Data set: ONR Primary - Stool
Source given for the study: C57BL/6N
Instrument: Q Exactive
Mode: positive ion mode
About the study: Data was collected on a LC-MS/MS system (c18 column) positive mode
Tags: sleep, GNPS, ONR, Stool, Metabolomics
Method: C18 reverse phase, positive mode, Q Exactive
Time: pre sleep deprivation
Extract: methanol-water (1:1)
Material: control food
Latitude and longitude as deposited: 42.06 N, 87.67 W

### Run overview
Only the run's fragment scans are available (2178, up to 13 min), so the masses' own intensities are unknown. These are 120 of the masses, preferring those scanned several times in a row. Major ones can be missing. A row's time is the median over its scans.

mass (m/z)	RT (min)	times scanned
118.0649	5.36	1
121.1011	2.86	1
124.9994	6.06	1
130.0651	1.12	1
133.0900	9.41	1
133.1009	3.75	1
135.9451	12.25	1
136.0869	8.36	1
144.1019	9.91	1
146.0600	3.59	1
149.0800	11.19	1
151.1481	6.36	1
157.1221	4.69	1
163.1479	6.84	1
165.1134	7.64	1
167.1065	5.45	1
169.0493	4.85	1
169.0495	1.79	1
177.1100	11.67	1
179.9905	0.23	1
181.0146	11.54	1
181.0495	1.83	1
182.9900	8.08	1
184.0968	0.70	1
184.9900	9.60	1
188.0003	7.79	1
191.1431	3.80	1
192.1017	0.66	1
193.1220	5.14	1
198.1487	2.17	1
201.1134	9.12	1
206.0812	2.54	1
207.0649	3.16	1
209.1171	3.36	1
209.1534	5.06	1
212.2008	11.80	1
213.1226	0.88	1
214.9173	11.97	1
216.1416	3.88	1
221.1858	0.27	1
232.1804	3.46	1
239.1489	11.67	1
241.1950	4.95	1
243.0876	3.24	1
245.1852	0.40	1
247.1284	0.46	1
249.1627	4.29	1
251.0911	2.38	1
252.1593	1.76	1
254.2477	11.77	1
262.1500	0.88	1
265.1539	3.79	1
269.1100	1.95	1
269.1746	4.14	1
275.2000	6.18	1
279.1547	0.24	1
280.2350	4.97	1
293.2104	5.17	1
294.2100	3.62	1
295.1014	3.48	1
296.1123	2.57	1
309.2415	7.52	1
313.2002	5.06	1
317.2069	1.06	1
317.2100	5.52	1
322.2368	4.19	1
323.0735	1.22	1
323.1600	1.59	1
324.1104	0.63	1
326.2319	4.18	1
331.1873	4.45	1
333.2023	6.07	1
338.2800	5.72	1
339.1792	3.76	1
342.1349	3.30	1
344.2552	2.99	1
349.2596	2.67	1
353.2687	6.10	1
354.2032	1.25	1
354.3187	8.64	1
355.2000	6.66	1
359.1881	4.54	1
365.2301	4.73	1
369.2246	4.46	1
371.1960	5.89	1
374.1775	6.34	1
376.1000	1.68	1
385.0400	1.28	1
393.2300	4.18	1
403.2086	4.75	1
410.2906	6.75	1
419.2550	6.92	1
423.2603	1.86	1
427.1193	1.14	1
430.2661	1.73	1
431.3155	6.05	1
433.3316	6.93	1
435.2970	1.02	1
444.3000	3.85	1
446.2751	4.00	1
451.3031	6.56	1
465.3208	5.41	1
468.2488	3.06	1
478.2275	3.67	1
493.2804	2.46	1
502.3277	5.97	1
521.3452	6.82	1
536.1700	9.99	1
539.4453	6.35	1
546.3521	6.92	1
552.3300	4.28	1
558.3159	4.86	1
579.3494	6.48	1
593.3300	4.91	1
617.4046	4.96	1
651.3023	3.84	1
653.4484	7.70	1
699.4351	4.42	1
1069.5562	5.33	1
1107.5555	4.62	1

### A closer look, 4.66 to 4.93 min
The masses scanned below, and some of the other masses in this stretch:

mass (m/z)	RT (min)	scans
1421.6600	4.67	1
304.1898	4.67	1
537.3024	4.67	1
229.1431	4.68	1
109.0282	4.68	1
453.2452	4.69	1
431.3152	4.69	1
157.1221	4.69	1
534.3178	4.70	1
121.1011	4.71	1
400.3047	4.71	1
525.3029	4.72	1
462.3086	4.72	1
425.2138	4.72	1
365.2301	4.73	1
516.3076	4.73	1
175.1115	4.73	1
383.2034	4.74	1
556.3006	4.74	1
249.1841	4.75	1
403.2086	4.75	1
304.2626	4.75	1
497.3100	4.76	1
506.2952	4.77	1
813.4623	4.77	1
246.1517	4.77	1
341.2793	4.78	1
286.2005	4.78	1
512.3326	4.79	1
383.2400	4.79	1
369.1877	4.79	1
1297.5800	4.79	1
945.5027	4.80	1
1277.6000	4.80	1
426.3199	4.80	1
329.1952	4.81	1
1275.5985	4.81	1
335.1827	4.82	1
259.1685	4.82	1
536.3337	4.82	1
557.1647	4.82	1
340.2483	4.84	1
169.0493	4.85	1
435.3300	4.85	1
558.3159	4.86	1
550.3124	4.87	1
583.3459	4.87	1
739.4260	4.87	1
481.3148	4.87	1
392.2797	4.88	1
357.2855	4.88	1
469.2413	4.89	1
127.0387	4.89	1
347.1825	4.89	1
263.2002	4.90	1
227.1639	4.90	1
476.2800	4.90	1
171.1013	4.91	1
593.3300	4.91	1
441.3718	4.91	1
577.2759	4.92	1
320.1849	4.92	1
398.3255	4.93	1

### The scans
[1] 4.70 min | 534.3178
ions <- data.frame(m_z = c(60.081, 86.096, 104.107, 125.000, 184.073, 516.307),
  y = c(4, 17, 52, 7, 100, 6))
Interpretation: Probably PC 18:2, C26H48NO8P, as [M+H]+. (p = 0.88).
Peak assignments: 516.307 C26H47NO7P+ loss of H2O | 184.073 C5H15NO4P+ | 125.000 C2H6O4P+ | 104.107 C5H14NO+ | 86.096 C5H12N+ | 60.081 C3H10N+

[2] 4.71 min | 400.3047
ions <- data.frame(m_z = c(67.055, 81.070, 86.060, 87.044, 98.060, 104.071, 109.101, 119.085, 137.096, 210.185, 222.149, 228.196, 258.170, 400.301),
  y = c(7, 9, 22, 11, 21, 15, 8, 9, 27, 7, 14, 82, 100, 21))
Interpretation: Ion formula probably C22H42NO5+. (p = 0.70).
Peak assignments: 400.301 C22H42NO5+ (precursor) | 258.170 C13H24NO4+ loss of C9H18O | 228.196 C13H26NO2+ loss of C9H16O3 | 210.185 C13H24NO+ loss of C9H18O4 | 137.096 C9H13O+ | 119.085 C9H11+ | 109.101 C8H13+ | 104.071 C4H10NO2+ | 98.060 C5H8NO+ | 87.044 C4H7O2+ | 86.060 C4H8NO+ | 81.070 C6H9+ | 67.055 C5H7+

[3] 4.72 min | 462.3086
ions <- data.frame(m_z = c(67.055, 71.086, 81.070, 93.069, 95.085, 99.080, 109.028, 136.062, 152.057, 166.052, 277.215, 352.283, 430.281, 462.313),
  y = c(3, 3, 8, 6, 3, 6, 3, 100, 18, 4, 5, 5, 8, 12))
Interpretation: By mass alone: 136.062 C5H6N5+, 99.080 C6H11O+, 93.069 C7H9+, 81.070 C6H9+.

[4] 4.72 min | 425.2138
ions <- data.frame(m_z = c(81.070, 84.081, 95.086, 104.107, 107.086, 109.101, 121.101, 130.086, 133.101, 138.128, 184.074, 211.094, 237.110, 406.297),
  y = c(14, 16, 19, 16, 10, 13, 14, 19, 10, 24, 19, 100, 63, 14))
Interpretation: By mass alone: 138.128 C9H16N+, 133.101 C10H13+, 130.086 C6H12NO2+, 121.101 C9H13+, 109.101 C8H13+, 107.086 C8H11+, 104.107 C5H14NO+, 95.086 C7H11+, 84.081 C5H10N+, 81.070 C6H9+.

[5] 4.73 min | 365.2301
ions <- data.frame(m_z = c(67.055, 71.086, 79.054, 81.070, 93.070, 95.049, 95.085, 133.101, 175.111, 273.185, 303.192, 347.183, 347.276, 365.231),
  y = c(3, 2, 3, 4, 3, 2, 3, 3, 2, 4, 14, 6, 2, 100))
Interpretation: By mass alone: 133.101 C10H13+, 95.085 C7H11+, 95.049 C6H7O+, 93.070 C7H9+, 81.070 C6H9+, 79.054 C6H7+, 71.086 C5H11+, 67.055 C5H7+.

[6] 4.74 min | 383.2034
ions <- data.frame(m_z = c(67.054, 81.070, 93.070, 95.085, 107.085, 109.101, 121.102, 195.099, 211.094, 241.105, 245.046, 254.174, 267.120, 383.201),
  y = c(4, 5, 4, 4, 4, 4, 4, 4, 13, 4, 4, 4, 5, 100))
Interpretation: Tentative formulas, best first: C18H32NaO7+, score 0.14. By mass alone: 121.102 C9H13+, 109.101 C8H13+, 107.085 C8H11+, 95.085 C7H11+, 93.070 C7H9+, 81.070 C6H9+, 67.054 C5H7+.

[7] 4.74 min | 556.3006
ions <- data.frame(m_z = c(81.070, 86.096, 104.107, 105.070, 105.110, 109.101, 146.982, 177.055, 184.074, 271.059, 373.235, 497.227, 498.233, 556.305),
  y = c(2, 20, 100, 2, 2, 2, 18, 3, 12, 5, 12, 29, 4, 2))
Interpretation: Comes out with scan 1, and together they fit one molecule, C26H48NO8P, as [M+H]+ there and [M+Na]+ here. The ion is then C26H48NNaO8P+.
Peak assignments: 556.305 C26H48NNaO8P+ (precursor) | 497.227 C23H39NaO8P+ loss of C3H9N | 146.982 C2H5NaO4P+ | 104.107 C5H14NO+ | 86.096 C5H12N+
Structure candidates for C26H48NO8P [M+Na]+, most likely first: 0.12 CCCCCc1oc(CCCCCCC(=O)OCC(O)COP(=O)([O-])OCC[N+](C)(C)C)c(C)c1C (in silico) | 0.05 CCCCCc1oc(CCCCCCC(=O)OC(CO)COP(=O)([O-])OCC[N+](C)(C)C)c(C)c1C (in silico) | 0.83 something else

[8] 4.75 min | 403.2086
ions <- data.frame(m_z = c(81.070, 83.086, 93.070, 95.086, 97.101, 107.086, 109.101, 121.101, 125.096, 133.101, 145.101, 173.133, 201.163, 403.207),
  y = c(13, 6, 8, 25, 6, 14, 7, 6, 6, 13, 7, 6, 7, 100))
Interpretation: By mass alone: 145.101 C11H13+, 133.101 C10H13+, 125.096 C8H13O+, 121.101 C9H13+, 109.101 C8H13+, 107.086 C8H11+, 97.101 C7H13+, 95.086 C7H11+, 93.070 C7H9+, 83.086 C6H11+, 81.070 C6H9+.

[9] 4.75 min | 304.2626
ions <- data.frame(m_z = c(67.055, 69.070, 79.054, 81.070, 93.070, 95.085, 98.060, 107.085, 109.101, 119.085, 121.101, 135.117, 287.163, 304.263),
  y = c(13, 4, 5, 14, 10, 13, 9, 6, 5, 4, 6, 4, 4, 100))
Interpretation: Ion formula probably C20H34NO+. (p = 0.78).
Peak assignments: 304.263 C20H34NO+ (precursor) | 135.117 C10H15+ loss of C10H19NO | 121.101 C9H13+ loss of C11H21NO | 119.085 C9H11+ loss of C11H23NO | 109.101 C8H13+ loss of C12H21NO | 107.085 C8H11+ loss of C12H23NO | 98.060 C5H8NO+ | 95.085 C7H11+ | 93.070 C7H9+ | 81.070 C6H9+ | 79.054 C6H7+ | 69.070 C5H9+ | 67.055 C5H7+

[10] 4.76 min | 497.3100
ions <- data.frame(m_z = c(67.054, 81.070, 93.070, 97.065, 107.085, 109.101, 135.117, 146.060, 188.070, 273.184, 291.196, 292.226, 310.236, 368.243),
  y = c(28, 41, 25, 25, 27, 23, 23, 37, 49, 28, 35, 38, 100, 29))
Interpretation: Ion formula probably C27H45O8+. This ion alone may not settle the call. (p = 0.58).
Peak assignments: 291.196 C18H27O3+ | 273.184 C18H25O2+ | 135.117 C10H15+ | 109.101 C8H13+ | 107.085 C8H11+ | 97.065 C6H9O+ | 93.070 C7H9+ | 81.070 C6H9+ | 67.054 C5H7+

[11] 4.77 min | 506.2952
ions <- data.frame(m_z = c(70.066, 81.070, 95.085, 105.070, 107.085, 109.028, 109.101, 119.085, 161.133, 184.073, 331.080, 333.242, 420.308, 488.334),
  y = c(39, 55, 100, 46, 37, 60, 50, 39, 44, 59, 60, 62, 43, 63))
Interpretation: By mass alone: 119.085 C9H11+, 109.101 C8H13+, 109.028 C6H5O2+, 107.085 C8H11+, 105.070 C8H9+, 95.085 C7H11+, 81.070 C6H9+, 70.066 C4H8N+.

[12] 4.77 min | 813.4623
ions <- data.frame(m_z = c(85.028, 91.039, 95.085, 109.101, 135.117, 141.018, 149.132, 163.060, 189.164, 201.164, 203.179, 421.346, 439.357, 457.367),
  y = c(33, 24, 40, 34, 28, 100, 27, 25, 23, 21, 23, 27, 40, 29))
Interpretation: Tentatively Kudzusaponin SA1, CC1(C)CC2C3=CCC4C5(C)CCC(OC6OC(C(=O)O)C(O)C(O)C6OC6OC(CO)C(O)C(O)C6O)C(C)(CO)C5CCC4(C)C3(C)CCC2(C)C(O)C1O or a related isomer (C42H68O15, [M+H]+). (p = 0.52).
Peak assignments: 457.367 C30H49O3+ | 439.357 C30H47O2+ | 421.346 C30H45O+ | 203.179 C15H23+ | 201.164 C15H21+ | 189.164 C14H21+ | 163.060 C6H11O5+ | 149.132 C11H17+ | 141.018 C6H5O4+ | 135.117 C10H15+ | 109.101 C8H13+ | 95.085 C7H11+ | 91.039 C3H7O3+ | 85.028 C4H5O2+
Structure candidates for C42H68O15 [M+H]+, most likely first: 0.09 Kudzusaponin SA1, CC1(C)CC2C3=CCC4C5(C)CCC(OC6OC(C(=O)O)C(O)C(O)C6OC6OC(CO)C(O)C(O)C6O)C(C)(CO)C5CCC4(C)C3(C)CCC2(C)C(O)C1O | 0.05 CC1(CO)CCC2(CO)C(O)CC3(C)C(=CCC4C5(C)CCC(OC6OC(C(=O)O)C(O)C(OC7OC(CO)C(O)C(O)C7O)C6O)C(C)(C)C5CCC43C)C2C1 | 0.86 something else

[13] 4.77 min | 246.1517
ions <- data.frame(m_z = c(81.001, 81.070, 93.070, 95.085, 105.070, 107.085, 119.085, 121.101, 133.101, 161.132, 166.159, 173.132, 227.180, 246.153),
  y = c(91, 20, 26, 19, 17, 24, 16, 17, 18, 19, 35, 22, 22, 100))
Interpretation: Likely formula C12H23NO2S ([M+H]+, ion C12H24NO2S+). (p = 0.97).
Peak assignments: 246.153 C12H24NO2S+ (precursor) | 166.159 C11H20N+ loss of CH4O2S | 161.132 C12H17+ | 133.101 C10H13+ | 121.101 C9H13+ | 119.085 C9H11+ | 107.085 C8H11+ | 105.070 C8H9+ | 95.085 C7H11+ loss of C5H13NO2S | 93.070 C7H9+ | 81.070 C6H9+ loss of C6H15NO2S | 81.001 CH5O2S+ loss of C11H19N
Structure candidates for C12H23NO2S [M+H]+, most likely first: 0.19 CS(=O)(=O)CCCCCCCCCCC#N (in silico) | 0.81 something else

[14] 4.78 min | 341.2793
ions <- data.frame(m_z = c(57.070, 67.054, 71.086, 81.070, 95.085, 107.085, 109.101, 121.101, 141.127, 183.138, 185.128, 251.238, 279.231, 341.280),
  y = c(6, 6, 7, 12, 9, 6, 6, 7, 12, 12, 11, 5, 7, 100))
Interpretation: Ion formula probably C19H37N2O3+. This scan alone may not settle the call. (p = 0.85).
Peak assignments: 341.280 C19H37N2O3+ (precursor) | 279.231 C18H31O2+ loss of CH6N2O | 251.238 C17H31O+ loss of C2H6N2O2 | 185.128 C9H17N2O2+ loss of C10H20O | 183.138 C11H19O2+ loss of C8H18N2O | 141.127 C9H17O+ | 121.101 C9H13+ | 109.101 C8H13+ | 107.085 C8H11+ | 95.085 C7H11+ | 81.070 C6H9+ | 71.086 C5H11+ | 67.054 C5H7+ | 57.070 C4H9+

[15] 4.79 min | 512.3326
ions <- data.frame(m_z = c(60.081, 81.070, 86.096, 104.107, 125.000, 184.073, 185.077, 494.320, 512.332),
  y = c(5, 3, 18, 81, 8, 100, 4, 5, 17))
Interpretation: Tentatively the lipid LPC 16:0;O (C24H50NO8P, [M+H]+). (p = 0.99).
Peak assignments: 512.332 C24H51NO8P+ (precursor) | 184.073 C5H15NO4P+ | 125.000 C2H6O4P+ | 104.107 C5H14NO+ | 86.096 C5H12N+ | 60.081 C3H10N+

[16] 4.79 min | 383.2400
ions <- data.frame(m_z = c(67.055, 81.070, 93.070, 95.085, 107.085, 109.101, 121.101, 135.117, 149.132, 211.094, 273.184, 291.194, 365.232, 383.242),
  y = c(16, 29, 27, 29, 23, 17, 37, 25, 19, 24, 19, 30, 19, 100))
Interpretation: By mass alone: 149.132 C11H17+, 135.117 C10H15+, 121.101 C9H13+, 109.101 C8H13+, 107.085 C8H11+, 95.085 C7H11+, 93.070 C7H9+, 81.070 C6H9+, 67.055 C5H7+.

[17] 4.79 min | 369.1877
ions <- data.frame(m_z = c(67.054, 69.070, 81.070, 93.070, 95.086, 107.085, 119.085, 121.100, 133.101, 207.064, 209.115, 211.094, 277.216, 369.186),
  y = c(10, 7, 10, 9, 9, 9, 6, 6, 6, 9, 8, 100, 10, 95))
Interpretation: Ion formula probably C17H30NaO7+. The call may need more than this one scan. (p = 0.55).
Peak assignments: 369.186 C17H30NaO7+ (precursor) | 211.094 C9H16NaO4+ loss of C8H14O3 | 209.115 C10H18NaO3+ loss of C7H12O4 | 133.101 C10H13+ | 121.100 C9H13+ | 119.085 C9H11+ | 107.085 C8H11+ | 95.086 C7H11+ | 93.070 C7H9+ | 81.070 C6H9+ | 69.070 C5H9+ | 67.054 C5H7+

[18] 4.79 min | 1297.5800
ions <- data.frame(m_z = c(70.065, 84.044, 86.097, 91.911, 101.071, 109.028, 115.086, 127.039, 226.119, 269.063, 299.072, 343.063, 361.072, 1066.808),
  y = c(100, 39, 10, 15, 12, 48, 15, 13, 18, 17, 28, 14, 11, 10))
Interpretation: By mass alone: 127.039 C6H7O3+, 115.086 C5H11N2O+, 109.028 C6H5O2+, 101.071 C4H9N2O+, 86.097 C5H12N+, 84.044 C4H6NO+, 70.065 C4H8N+.

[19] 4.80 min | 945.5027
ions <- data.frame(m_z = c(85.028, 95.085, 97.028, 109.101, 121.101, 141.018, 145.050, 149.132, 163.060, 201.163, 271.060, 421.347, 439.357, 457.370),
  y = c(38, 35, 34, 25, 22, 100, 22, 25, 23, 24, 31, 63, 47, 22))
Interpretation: By mass alone: 163.060 C6H11O5+, 149.132 C11H17+, 141.018 C6H5O4+, 121.101 C9H13+, 109.101 C8H13+, 97.028 C5H5O2+, 95.085 C7H11+, 85.028 C4H5O2+.

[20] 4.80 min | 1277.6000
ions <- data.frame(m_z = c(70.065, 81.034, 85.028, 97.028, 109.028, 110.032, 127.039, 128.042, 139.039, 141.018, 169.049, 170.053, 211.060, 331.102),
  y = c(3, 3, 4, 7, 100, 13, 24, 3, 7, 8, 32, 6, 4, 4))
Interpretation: Ion formula probably C61H95O28+. The selected precursor is its M+2 isotope peak. (p = 0.87)

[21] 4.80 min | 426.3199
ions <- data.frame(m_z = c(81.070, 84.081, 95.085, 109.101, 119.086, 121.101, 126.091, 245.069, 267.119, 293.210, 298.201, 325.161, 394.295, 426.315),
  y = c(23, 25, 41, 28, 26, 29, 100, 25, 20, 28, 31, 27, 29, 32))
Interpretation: Ion formula probably C24H44NO5+. (p = 0.55).
Peak assignments: 394.295 C23H40NO4+ loss of CH4O | 298.201 C16H28NO4+ loss of C8H16O | 293.210 C18H29O3+ loss of C6H15NO2 | 126.091 C7H12NO+ | 121.101 C9H13+ | 119.086 C9H11+ | 109.101 C8H13+ | 95.085 C7H11+ | 84.081 C5H10N+ | 81.070 C6H9+

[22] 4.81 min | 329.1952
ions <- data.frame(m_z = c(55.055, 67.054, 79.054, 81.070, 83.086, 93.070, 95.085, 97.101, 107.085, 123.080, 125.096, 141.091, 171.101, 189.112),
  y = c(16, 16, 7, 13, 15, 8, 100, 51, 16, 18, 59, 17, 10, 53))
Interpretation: The ion is C17H29O6+. (p = 0.97).
Peak assignments: 189.112 C9H17O4+ loss of C8H12O2 | 171.101 C9H15O3+ loss of C8H14O3 | 141.091 C8H13O2+ loss of C9H16O4 | 125.096 C8H13O+ | 123.080 C8H11O+ | 107.085 C8H11+ | 97.101 C7H13+ | 95.085 C7H11+ | 93.070 C7H9+ | 83.086 C6H11+ | 81.070 C6H9+ | 79.054 C6H7+ | 67.054 C5H7+ | 55.055 C4H7+

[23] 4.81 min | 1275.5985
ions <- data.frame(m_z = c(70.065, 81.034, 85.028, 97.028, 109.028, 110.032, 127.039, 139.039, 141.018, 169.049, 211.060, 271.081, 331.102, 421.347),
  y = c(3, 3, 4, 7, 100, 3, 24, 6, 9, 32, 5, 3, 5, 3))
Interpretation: The ion is C61H95O28+. (p = 0.97).
Peak assignments: 331.102 C14H19O9+ | 211.060 C10H11O5+ | 169.049 C8H9O4+ | 141.018 C6H5O4+ | 139.039 C7H7O3+ | 127.039 C6H7O3+ | 109.028 C6H5O2+ | 97.028 C5H5O2+

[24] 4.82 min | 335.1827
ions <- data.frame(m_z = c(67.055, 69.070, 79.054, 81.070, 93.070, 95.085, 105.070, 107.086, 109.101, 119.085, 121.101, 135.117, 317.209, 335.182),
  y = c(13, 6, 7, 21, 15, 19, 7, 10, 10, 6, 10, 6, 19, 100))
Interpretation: Ion formula probably C17H28NaO5+. (p = 0.59).
Peak assignments: 335.182 C17H28NaO5+ (precursor) | 135.117 C10H15+ | 121.101 C9H13+ | 119.085 C9H11+ | 109.101 C8H13+ | 107.086 C8H11+ | 105.070 C8H9+ | 95.085 C7H11+ | 93.070 C7H9+ | 81.070 C6H9+ | 79.054 C6H7+ | 69.070 C5H9+ | 67.055 C5H7+

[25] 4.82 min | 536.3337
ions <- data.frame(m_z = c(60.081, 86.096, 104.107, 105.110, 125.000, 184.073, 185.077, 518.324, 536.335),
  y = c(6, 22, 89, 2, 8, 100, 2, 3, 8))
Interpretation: Tentatively the lipid LPC 18:2;O (C26H50NO8P, [M+H]+). (p = 0.95).
Peak assignments: 536.335 C26H51NO8P+ (precursor) | 184.073 C5H15NO4P+ | 125.000 C2H6O4P+ | 104.107 C5H14NO+ | 86.096 C5H12N+ | 60.081 C3H10N+

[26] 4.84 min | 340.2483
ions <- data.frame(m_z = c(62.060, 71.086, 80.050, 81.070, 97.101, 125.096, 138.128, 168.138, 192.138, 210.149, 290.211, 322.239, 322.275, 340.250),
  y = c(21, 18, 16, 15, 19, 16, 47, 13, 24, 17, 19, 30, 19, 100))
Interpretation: The ion is C19H34NO4+. (p = 0.97).
Peak assignments: 340.250 C19H34NO4+ (precursor) | 322.239 C19H32NO3+ loss of H2O | 290.211 C18H28NO2+ | 210.149 C12H20NO2+ loss of C7H14O2 | 192.138 C12H18NO+ loss of C7H16O3 | 168.138 C10H18NO+ loss of C9H16O3 | 138.128 C9H16N+ | 125.096 C8H13O+ | 97.101 C7H13+ | 81.070 C6H9+ | 80.050 C5H6N+ | 71.086 C5H11+ | 62.060 C2H8NO+

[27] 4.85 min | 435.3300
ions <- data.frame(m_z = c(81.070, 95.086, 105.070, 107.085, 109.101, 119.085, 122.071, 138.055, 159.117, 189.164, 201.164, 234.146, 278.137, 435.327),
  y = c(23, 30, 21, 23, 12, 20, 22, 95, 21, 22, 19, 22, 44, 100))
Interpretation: By mass alone: 159.117 C12H15+, 138.055 C7H8NO2+, 122.071 C6H8N3+, 119.085 C9H11+, 109.101 C8H13+, 107.085 C8H11+, 105.070 C8H9+, 95.086 C7H11+, 81.070 C6H9+.

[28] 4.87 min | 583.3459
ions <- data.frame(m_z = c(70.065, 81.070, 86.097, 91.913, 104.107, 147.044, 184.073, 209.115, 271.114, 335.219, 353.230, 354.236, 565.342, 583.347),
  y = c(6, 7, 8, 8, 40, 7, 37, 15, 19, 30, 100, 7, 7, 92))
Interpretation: By mass alone: 104.107 C5H14NO+, 86.097 C5H12N+, 81.070 C6H9+, 70.065 C4H8N+.

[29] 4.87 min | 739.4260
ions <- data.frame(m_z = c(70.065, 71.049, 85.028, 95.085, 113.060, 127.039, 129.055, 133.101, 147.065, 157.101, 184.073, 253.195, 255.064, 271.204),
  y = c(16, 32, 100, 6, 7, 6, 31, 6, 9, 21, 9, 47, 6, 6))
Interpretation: By mass alone: 157.101 C12H13+, 147.065 C6H11O4+, 133.101 C10H13+, 129.055 C6H9O3+, 127.039 C6H7O3+, 113.060 C6H9O2+, 95.085 C7H11+, 85.028 C4H5O2+, 71.049 C4H7O+, 70.065 C4H8N+.

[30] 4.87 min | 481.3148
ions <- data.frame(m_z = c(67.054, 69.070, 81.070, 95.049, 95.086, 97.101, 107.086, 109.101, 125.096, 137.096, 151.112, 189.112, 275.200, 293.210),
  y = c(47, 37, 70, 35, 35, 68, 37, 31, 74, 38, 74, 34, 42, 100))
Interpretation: The ion is C27H45O7+. (p = 0.97).
Peak assignments: 293.210 C18H29O3+ loss of C9H16O4 | 275.200 C18H27O2+ | 189.112 C9H17O4+ | 151.112 C10H15O+ | 137.096 C9H13O+ | 125.096 C8H13O+ | 109.101 C8H13+ | 107.086 C8H11+ | 97.101 C7H13+ | 95.086 C7H11+ | 95.049 C6H7O+ | 81.070 C6H9+ | 69.070 C5H9+ | 67.054 C5H7+

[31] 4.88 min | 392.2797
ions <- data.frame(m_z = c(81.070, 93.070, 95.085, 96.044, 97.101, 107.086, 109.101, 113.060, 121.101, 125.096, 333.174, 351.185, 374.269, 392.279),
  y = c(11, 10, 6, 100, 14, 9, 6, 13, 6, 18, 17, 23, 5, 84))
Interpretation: Ion formula probably C23H38NO4+. This scan alone may not settle the call. (p = 0.84).
Peak assignments: 392.279 C23H38NO4+ (precursor) | 374.269 C23H36NO3+ loss of H2O | 125.096 C8H13O+ | 121.101 C9H13+ | 113.060 C6H9O2+ | 109.101 C8H13+ | 107.086 C8H11+ | 97.101 C7H13+ | 96.044 C5H6NO+ | 95.085 C7H11+ | 93.070 C7H9+ | 81.070 C6H9+

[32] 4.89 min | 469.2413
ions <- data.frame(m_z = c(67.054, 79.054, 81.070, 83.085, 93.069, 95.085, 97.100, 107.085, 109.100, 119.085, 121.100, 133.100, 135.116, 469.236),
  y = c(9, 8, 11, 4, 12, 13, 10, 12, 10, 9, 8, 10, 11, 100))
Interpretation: By mass alone: 119.085 C9H11+, 107.085 C8H11+, 93.069 C7H9+, 83.085 C6H11+, 81.070 C6H9+, 79.054 C6H7+, 67.054 C5H7+.

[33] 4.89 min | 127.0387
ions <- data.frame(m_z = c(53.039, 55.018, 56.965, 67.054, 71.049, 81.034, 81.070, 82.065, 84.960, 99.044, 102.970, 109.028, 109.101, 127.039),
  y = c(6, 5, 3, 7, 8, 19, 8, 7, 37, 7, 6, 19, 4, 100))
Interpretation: The ion is C6H7O3+. This scan alone may not settle the call. (p = 0.98).
Peak assignments: 127.039 C6H7O3+ (precursor) | 109.028 C6H5O2+ loss of H2O | 99.044 C5H7O2+ loss of CO | 81.034 C5H5O+ loss of CH2O2 | 71.049 C4H7O+ loss of C2O2 | 55.018 C3H3O+ loss of C3H4O2 | 53.039 C4H5+ loss of C2H2O3

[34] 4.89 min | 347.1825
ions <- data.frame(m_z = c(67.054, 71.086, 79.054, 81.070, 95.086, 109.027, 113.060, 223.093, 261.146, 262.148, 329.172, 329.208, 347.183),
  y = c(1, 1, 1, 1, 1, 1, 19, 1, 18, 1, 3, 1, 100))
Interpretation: Likely formula C18H28O5 ([M+Na]+, ion C18H28NaO5+). (p = 0.98).
Peak assignments: 347.183 C18H28NaO5+ (precursor) | 329.172 C18H26NaO4+ loss of H2O | 261.146 C14H22NaO3+ loss of C4H6O2 | 113.060 C6H9O2+ | 81.070 C6H9+

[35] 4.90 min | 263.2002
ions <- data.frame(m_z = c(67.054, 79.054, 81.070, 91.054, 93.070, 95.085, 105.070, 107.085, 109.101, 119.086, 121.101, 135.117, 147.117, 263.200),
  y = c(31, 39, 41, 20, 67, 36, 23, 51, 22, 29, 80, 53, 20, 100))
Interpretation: Tentatively the lipid FA 17:3;O (C17H28O3, [M+H-H2O]+). (p = 0.56).
Peak assignments: 263.200 C17H27O2+ (precursor) | 147.117 C11H15+ loss of C6H12O2 | 135.117 C10H15+ loss of C7H12O2 | 121.101 C9H13+ loss of C8H14O2 | 119.086 C9H11+ loss of C8H16O2 | 109.101 C8H13+ loss of C9H14O2 | 107.085 C8H11+ loss of C9H16O2 | 105.070 C8H9+ loss of C9H18O2 | 95.085 C7H11+ loss of C10H16O2 | 93.070 C7H9+ loss of C10H18O2 | 91.054 C7H7+ loss of C10H20O2 | 81.070 C6H9+ loss of C11H18O2 | 79.054 C6H7+ loss of C11H20O2 | 67.054 C5H7+ loss of C12H20O2

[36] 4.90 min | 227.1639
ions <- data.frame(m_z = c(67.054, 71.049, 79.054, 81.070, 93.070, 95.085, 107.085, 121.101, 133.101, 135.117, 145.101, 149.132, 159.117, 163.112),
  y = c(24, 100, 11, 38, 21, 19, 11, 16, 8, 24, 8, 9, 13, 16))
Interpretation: The ion is C13H23O3+. (p = 1.00).
Peak assignments: 163.112 C11H15O+ | 159.117 C12H15+ | 149.132 C11H17+ loss of C2H6O3 | 145.101 C11H13+ | 135.117 C10H15+ loss of C3H8O3 | 133.101 C10H13+ | 121.101 C9H13+ loss of C4H10O3 | 107.085 C8H11+ loss of C5H12O3 | 95.085 C7H11+ loss of C6H12O3 | 93.070 C7H9+ loss of C6H14O3 | 81.070 C6H9+ loss of C7H14O3 | 79.054 C6H7+ loss of C7H16O3 | 71.049 C4H7O+ loss of C9H16O2 | 67.054 C5H7+ loss of C8H16O3

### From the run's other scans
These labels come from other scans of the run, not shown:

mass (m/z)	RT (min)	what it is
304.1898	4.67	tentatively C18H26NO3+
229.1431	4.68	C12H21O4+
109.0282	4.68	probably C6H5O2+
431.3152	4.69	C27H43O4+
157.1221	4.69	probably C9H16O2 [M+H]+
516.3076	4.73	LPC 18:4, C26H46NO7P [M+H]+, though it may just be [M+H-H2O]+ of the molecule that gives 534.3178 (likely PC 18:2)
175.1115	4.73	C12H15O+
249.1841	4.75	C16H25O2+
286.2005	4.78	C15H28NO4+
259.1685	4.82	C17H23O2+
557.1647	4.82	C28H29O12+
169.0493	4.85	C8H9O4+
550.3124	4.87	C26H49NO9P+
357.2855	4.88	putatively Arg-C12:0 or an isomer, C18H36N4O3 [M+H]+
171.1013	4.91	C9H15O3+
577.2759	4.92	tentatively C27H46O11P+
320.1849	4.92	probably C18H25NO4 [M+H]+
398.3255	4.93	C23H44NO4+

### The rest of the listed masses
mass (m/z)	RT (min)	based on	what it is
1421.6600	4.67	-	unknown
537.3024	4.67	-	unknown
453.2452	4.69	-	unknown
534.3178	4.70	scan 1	likely PC 18:2, C26H48NO8P [M+H]+
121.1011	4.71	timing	probably [M+H-2H2O]+ of the molecule that gives 157.1221 (C9H16O2)
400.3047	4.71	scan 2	tentatively C22H42NO5+
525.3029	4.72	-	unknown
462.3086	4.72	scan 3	unknown
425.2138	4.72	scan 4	unknown
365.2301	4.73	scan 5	unknown
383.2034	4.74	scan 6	unknown
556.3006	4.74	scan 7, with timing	probably [M+Na]+ of the molecule that gives 534.3178 (likely PC 18:2)
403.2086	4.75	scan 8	unknown
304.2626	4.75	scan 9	tentatively C20H34NO+
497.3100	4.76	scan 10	tentatively C27H45O8+
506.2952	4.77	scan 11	unknown
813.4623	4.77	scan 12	tentatively Kudzusaponin SA1 or an isomer, C42H68O15 [M+H]+
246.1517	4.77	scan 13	probably C12H23NO2S [M+H]+
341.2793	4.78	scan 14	tentatively C19H37N2O3+
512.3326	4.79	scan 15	tentatively LPC 16:0;O, C24H50NO8P [M+H]+
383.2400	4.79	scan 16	unknown
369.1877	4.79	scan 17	tentatively C17H30NaO7+
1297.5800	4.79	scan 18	unknown
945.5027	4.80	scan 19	unknown
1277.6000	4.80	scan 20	perhaps an isotope peak of C61H95O28+
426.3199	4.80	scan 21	tentatively C24H44NO5+
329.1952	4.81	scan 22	C17H29O6+
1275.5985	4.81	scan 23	C61H95O28+
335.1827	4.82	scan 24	tentatively C17H28NaO5+
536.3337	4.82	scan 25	tentatively LPC 18:2;O, C26H50NO8P [M+H]+
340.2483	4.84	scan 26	C19H34NO4+
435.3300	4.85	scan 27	unknown
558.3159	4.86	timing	probably [M+Na]+ of the molecule that gives 536.3337 (tentatively LPC 18:2;O)
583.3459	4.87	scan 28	unknown
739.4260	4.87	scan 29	unknown
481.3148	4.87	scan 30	C27H45O7+
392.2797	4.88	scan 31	tentatively C23H38NO4+
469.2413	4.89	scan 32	unknown
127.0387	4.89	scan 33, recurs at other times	probably C6H7O3+ (perhaps background, or a peak's tail)
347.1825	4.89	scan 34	probably C18H28O5 [M+Na]+
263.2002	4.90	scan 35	tentatively FA 17:3;O, C17H28O3 [M+H-H2O]+
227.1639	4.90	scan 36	C13H23O3+
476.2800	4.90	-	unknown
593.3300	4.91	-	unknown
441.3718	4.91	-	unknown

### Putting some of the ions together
- At 4.69 min, 2 masses probably come from one molecule, C9H16O2: 157.1221 [M+H]+ and 121.1011 [M+H-2H2O]+.
- At 4.70 min, 2 masses probably come from one molecule, likely PC 18:2 (C26H48NO8P): 534.3178 [M+H]+ and 556.3006 [M+Na]+.
- At 4.82 min, 2 masses probably come from one molecule, tentatively LPC 18:2;O (C26H50NO8P): 536.3337 [M+H]+ and 558.3159 [M+Na]+.